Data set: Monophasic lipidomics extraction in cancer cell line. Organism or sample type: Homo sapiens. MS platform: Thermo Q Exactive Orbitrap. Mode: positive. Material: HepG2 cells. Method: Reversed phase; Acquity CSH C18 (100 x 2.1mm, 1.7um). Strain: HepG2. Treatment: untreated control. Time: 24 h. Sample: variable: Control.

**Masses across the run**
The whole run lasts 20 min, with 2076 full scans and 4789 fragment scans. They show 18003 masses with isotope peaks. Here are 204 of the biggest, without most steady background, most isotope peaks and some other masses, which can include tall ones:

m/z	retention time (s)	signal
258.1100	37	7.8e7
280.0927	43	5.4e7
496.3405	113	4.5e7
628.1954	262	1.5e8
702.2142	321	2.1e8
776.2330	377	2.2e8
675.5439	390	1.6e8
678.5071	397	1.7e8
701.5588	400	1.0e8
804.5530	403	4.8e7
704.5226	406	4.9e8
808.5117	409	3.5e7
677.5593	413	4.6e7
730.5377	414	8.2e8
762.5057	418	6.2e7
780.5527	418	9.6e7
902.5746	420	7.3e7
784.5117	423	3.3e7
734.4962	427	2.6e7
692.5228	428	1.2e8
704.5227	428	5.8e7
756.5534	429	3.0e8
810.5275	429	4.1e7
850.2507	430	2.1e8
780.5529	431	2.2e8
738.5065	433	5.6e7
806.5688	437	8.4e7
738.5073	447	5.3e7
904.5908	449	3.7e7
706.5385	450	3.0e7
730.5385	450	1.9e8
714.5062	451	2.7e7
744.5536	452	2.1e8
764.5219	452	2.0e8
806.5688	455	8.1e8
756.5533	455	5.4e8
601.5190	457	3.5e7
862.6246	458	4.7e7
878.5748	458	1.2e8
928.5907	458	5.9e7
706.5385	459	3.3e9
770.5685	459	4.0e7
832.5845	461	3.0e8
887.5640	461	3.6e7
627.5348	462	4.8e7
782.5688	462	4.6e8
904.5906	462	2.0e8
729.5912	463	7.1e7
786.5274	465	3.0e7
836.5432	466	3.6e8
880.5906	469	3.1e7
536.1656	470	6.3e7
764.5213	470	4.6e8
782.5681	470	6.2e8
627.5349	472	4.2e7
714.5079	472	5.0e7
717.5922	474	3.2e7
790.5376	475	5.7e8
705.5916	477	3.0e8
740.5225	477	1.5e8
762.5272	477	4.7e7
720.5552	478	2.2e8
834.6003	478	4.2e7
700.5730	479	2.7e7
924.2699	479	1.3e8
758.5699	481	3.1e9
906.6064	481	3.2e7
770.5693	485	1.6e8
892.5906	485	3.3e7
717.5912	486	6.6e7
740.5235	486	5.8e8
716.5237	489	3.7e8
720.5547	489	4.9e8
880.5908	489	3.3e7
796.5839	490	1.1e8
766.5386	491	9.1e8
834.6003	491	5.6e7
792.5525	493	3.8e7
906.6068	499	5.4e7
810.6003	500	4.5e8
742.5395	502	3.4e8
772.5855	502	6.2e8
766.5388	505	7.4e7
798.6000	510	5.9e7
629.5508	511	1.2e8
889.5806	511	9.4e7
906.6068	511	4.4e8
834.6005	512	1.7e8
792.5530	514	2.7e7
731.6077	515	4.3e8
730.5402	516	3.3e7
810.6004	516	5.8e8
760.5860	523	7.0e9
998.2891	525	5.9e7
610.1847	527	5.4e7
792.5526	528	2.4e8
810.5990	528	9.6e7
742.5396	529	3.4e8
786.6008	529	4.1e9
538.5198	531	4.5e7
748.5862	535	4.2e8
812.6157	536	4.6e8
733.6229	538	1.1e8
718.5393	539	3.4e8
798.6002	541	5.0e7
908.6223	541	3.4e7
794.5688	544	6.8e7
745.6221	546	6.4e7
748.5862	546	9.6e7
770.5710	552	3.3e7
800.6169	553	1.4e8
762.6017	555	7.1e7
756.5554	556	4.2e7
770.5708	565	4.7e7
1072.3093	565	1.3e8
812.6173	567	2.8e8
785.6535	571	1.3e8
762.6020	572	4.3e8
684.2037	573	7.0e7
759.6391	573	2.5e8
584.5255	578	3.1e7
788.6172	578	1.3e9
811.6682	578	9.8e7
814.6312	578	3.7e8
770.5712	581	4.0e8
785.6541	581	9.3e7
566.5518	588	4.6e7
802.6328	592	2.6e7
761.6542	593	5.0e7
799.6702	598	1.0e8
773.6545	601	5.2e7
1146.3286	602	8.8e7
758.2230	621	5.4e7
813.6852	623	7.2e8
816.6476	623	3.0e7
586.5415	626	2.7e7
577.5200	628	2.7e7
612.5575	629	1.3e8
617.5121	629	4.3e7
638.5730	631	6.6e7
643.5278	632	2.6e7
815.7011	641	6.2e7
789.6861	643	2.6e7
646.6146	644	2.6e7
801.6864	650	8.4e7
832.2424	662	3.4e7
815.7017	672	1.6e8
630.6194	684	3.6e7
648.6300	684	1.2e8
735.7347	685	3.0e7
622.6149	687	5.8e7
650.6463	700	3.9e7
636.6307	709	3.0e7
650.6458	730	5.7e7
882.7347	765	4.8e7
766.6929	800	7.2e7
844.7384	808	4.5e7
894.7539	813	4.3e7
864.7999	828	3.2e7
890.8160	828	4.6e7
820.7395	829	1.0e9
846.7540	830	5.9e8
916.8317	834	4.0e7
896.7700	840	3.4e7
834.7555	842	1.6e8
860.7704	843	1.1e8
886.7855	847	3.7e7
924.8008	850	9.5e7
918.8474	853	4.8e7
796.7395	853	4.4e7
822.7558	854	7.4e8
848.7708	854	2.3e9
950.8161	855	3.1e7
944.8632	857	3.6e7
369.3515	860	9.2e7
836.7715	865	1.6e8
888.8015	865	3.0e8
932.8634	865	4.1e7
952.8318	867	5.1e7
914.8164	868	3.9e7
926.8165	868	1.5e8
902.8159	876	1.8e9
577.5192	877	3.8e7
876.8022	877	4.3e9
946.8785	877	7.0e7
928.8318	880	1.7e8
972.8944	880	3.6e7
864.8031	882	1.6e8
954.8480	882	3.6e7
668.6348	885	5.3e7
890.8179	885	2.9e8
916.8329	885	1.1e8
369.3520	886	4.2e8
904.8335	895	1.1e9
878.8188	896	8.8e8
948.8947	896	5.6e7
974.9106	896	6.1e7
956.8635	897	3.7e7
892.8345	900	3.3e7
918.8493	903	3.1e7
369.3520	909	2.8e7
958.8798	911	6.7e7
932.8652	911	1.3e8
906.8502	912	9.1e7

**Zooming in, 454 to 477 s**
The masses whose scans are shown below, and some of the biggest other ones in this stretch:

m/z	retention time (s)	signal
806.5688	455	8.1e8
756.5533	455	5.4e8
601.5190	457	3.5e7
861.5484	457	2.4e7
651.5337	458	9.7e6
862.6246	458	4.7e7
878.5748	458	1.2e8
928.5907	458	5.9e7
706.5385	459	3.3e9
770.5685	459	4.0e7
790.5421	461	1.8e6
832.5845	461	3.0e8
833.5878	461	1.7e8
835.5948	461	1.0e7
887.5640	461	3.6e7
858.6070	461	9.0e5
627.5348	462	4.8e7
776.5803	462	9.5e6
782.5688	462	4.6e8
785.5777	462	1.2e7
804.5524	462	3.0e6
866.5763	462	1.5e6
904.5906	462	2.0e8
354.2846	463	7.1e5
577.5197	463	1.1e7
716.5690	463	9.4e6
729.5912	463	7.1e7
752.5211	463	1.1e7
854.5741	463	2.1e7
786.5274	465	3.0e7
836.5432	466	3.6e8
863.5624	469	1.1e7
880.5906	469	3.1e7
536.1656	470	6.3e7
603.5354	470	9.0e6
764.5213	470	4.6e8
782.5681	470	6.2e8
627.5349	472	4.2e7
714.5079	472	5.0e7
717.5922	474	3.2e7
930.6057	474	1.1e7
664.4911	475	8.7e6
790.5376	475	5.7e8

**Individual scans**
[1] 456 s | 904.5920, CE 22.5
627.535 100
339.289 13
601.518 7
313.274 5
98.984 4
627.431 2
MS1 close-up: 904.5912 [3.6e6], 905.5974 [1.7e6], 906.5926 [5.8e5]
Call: phosphatidylinositol; PI 38:4; C47H83O13P; [M+NH4]+.
Peaks: 627.535 C41H71O4+ | 601.518 C39H69O4+ | 339.289 C21H39O3+ | 313.274 C19H37O3+ | 98.984 H4O4P+

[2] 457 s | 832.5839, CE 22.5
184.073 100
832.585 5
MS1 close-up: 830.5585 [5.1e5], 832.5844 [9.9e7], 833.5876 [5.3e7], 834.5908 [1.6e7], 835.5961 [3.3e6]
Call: Ion C48H83NO8P+, likely [M+H]+ of C48H82NO8P; structure open.
Peaks: 832.585 C48H83NO8P+ (precursor) | 184.073 C5H15NO4P+

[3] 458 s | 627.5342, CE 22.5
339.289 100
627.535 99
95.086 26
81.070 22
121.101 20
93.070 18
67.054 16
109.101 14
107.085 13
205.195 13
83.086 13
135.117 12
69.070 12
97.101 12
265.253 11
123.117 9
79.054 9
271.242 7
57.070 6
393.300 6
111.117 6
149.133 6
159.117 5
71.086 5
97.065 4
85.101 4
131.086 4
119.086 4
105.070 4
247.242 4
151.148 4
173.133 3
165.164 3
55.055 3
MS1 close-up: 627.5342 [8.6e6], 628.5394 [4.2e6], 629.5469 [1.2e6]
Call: Comes out with scan 1, whose fragments include this mass, so it may be a piece broken off in the ion source. Without that clue: Ion C41H71O4+, likely [M+H-H2O]+ of C41H72O5; structure open.
Peaks: 627.535 C41H71O4+ (precursor) | 393.300 C24H41O4+ | 339.289 C21H39O3+ | 271.242 C20H31+ | 265.253 C18H33O+ | 205.195 C15H25+ | 159.117 C12H15+ | 149.133 C11H17+ | 135.117 C10H15+ | 123.117 C9H15+ | 121.101 C9H13+ | 111.117 C8H15+ | 109.101 C8H13+ | 107.085 C8H11+ | 97.101 C7H13+ | 97.065 C6H9O+ | 95.086 C7H11+ | 93.070 C7H9+ | 83.086 C6H11+ | 81.070 C6H9+ | 79.054 C6H7+ | 71.086 C5H11+ | 69.070 C5H9+ | 67.054 C5H7+ | 57.070 C4H9+

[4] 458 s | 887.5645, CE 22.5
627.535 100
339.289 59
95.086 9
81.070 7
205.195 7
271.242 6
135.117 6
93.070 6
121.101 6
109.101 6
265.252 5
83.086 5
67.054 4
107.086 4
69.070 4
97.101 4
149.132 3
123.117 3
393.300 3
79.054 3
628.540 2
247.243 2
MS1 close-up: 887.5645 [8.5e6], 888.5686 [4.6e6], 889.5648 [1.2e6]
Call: Elutes with scan 1, and together they fit one molecule, C47H83O13P, as [M+NH4]+ there and [M+H]+ here. So this ion is probably C47H84O13P+.
Peaks: 627.535 C41H71O4+ | 339.289 C21H39O3+ | 271.242 C20H31+ | 265.252 C18H33O+ | 205.195 C15H25+ | 135.117 C10H15+ | 121.101 C9H13+ | 109.101 C8H13+ | 107.086 C8H11+ | 95.086 C7H11+ | 93.070 C7H9+ | 83.086 C6H11+ | 81.070 C6H9+ | 67.054 C5H7+

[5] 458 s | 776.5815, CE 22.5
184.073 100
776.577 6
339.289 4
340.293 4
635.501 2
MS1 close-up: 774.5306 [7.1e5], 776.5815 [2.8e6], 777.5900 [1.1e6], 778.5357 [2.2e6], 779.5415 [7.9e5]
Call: Tentative composition C42H83NO9P+. Another ion of the same compound would help confirm this.
Peaks: 776.577 C42H83NO9P+ (precursor) | 184.073 C5H15NO4P+

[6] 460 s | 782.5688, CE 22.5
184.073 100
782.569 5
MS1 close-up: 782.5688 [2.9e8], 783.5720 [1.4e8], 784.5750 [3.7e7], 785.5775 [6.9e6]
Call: Probably PC 36:4, C44H80NO8P, as [M+H]+.
Peaks: 782.569 C44H81NO8P+ (precursor) | 184.073 C5H15NO4P+

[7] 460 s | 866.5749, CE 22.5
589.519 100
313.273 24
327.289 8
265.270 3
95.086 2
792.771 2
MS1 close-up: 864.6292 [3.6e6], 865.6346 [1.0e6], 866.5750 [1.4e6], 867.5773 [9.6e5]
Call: Lipid: PI 35:2 (C44H81O13P, [M+NH4]+).
Peaks: 589.519 C38H69O4+ | 327.289 C20H39O3+ | 313.273 C19H37O3+

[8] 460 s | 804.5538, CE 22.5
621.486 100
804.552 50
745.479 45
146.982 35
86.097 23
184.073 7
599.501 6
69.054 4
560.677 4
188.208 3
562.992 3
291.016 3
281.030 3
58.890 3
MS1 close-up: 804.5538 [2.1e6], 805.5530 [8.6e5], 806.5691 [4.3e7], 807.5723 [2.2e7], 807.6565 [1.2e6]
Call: Elutes with scan 6, and the two masses fit one molecule, C44H80NO8P, as [M+H]+ there and [M+Na]+ here. So this ion is probably C44H80NNaO8P+.
Peaks: 804.552 C44H80NNaO8P+ (precursor) | 745.479 C41H71NaO8P+ | 146.982 C2H5NaO4P+ | 86.097 C5H12N+

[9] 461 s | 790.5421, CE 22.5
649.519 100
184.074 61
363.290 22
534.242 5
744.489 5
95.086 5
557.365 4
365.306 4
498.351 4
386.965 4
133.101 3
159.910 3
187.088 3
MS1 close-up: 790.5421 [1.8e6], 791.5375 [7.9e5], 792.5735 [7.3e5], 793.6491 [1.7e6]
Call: Composition C45H77NO8P+; not identified further. Likely class: Glycerophospholipids.
Peaks: 649.519 C43H69O4+ | 365.306 C23H41O3+ | 363.290 C23H39O3+ | 184.074 C5H15NO4P+ | 95.086 C7H11+

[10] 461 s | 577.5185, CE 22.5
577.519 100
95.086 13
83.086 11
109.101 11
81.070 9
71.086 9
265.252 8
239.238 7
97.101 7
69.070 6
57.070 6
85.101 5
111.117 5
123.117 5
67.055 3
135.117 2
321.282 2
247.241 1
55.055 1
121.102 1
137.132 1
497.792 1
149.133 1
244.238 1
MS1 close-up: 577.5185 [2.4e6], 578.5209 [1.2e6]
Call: Composition C37H69O4+; not identified further.
Peaks: 577.519 C37H69O4+ (precursor) | 265.252 C18H33O+ | 247.241 C18H31+ | 239.238 C16H31O+ | 149.133 C11H17+ | 137.132 C10H17+ | 135.117 C10H15+ | 123.117 C9H15+ | 121.102 C9H13+ | 111.117 C8H15+ | 109.101 C8H13+ | 97.101 C7H13+ | 95.086 C7H11+ | 85.101 C6H13+ | 83.086 C6H11+ | 81.070 C6H9+ | 71.086 C5H11+ | 69.070 C5H9+ | 67.055 C5H7+ | 57.070 C4H9+ | 55.055 C4H7+

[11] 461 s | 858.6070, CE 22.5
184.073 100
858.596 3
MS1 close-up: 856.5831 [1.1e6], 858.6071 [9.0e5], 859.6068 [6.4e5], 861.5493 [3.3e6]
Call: Probably PC 42:8, C50H84NO8P, as [M+H]+. This scan alone may not settle the call.
Peaks: 858.596 C50H85NO8P+ (precursor) | 184.073 C5H15NO4P+

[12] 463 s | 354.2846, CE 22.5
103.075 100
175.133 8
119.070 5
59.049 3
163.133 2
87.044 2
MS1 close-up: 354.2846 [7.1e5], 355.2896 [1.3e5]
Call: Tentative composition C17H40NO6+. Likely class: Organooxygen compounds.
Structure candidates for C17H36O6 [M+NH4]+, most likely first: CCCCOCCOCCOCOCCOCCOCCCC 0.31 | something else 0.69
Peaks: 175.133 C9H19O3+ | 119.070 C5H11O3+ | 103.075 C5H11O2+

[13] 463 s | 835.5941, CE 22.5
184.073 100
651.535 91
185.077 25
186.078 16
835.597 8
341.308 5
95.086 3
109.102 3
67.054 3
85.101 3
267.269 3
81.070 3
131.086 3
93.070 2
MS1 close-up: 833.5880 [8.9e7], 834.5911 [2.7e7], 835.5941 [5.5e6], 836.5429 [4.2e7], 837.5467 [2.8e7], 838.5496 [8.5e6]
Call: Tentative composition C47H84N2O8P+. Another ion of the same compound would help confirm this.
Peaks: 835.597 C47H84N2O8P+ (precursor) | 184.073 C5H15NO4P+

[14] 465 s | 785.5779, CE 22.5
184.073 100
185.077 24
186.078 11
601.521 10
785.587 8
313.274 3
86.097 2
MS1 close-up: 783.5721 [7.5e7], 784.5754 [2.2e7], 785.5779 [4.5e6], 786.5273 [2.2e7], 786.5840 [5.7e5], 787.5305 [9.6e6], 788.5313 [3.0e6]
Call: Tentative composition C41H83N2NaO8P+. Another ion of the same compound would help confirm this.

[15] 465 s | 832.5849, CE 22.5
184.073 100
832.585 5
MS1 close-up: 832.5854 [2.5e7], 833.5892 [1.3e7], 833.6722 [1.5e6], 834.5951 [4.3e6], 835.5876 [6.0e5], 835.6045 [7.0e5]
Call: Ion C48H83NO8P+, likely [M+H]+ of C48H82NO8P; structure open. Likely class: Glycerophospholipids.
Peaks: 832.585 C48H83NO8P+ (precursor) | 184.073 C5H15NO4P+

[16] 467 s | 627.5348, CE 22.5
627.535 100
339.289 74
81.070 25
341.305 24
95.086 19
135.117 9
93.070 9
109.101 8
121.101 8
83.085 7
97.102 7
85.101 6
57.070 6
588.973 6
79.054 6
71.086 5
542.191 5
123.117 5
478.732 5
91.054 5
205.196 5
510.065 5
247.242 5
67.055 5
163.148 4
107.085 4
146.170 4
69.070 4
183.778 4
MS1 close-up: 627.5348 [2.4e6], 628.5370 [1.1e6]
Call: Appears at about the same time as scan 1, whose fragments include this mass, so it may be a piece formed before the scan. Without that clue: Ion C41H71O4+, likely [M+H-H2O]+ of C41H72O5; structure open.
Peaks: 627.535 C41H71O4+ (precursor) | 341.305 C21H41O3+ | 339.289 C21H39O3+ | 247.242 C18H31+ | 205.196 C15H25+ | 163.148 C12H19+ | 135.117 C10H15+ | 123.117 C9H15+ | 121.101 C9H13+ | 109.101 C8H13+ | 107.085 C8H11+ | 97.102 C7H13+ | 95.086 C7H11+ | 93.070 C7H9+ | 91.054 C7H7+ | 85.101 C6H13+ | 83.085 C6H11+ | 81.070 C6H9+ | 79.054 C6H7+ | 71.086 C5H11+ | 69.070 C5H9+ | 67.055 C5H7+ | 57.070 C4H9+

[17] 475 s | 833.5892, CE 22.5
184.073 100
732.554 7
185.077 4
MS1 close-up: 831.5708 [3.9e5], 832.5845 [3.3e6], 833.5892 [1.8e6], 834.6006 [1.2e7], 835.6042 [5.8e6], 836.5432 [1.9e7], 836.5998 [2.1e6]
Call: [M+H]+ of PC 40:7, C48H82NO8P. The selected precursor is its M+1 isotope peak.

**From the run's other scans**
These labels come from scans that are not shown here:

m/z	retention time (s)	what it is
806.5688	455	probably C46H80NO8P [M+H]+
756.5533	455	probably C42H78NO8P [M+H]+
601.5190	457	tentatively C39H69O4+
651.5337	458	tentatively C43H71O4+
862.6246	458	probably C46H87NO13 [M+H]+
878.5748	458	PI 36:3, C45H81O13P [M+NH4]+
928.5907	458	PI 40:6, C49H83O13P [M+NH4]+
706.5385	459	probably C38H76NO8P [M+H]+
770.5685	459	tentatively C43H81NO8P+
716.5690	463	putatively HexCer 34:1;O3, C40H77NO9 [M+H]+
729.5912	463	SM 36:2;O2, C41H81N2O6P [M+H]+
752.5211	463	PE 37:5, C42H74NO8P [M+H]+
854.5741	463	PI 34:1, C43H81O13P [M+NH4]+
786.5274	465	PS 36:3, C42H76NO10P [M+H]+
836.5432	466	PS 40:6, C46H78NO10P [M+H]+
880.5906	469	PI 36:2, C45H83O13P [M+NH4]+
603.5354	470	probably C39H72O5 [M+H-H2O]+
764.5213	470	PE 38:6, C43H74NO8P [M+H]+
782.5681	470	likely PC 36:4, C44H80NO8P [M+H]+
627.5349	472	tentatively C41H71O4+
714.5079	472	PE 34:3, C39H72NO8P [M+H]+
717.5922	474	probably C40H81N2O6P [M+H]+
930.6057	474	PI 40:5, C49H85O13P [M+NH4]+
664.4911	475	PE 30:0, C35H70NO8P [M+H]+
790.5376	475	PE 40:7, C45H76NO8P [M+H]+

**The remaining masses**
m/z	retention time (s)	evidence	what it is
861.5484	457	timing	probably [M+H]+ of the molecule that gives 878.5748 (PI 36:3)
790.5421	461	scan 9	C45H77NO8P+
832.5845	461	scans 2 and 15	probably C48H82NO8P [M+H]+
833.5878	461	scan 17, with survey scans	probably an isotope peak of 832.5845
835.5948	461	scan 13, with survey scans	probably an isotope peak of 832.5845, and not the ion that its scan alone suggests
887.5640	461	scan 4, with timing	probably [M+H]+ of the molecule that gives 904.5906 (PI 38:4)
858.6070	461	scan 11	likely PC 42:8, C50H84NO8P [M+H]+
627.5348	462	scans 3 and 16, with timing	C41H71O4+, probably an in-source fragment of the molecule that gives 904.5906 (PI 38:4)
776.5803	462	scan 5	tentatively C42H83NO9P+
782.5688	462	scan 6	likely PC 36:4, C44H80NO8P [M+H]+
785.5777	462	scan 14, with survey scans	probably an isotope peak of 782.5688, and not the ion that its scan alone suggests
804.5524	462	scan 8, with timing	probably [M+Na]+ of the molecule that gives 782.5688 (likely PC 36:4)
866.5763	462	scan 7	PI 35:2, C44H81O13P [M+NH4]+
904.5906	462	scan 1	PI 38:4, C47H83O13P [M+NH4]+
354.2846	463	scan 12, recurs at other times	tentatively C17H40NO6+ (perhaps background, or a peak's tail)
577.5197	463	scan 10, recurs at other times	C37H69O4+ (perhaps background, or a peak's tail)
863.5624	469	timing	probably [M+H]+ of the molecule that gives 880.5906 (PI 36:2)
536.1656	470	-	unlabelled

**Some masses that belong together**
- At 458 s, 2 masses probably come from one molecule, PI 36:3 (C45H81O13P): 878.5748 [M+NH4]+ and 861.5484 [M+H]+.
- At 462 s, 2 masses probably come from one molecule, likely PC 36:4 (C44H80NO8P): 782.5688 [M+H]+ and 804.5524 [M+Na]+.
- At 462 s, 3 masses probably come from one molecule, PI 38:4 (C47H83O13P): 904.5906 [M+NH4]+, 887.5640 [M+H]+ and 627.5348 fragment.
- At 469 s, 2 masses probably come from one molecule, PI 36:2 (C45H83O13P): 880.5906 [M+NH4]+ and 863.5624 [M+H]+.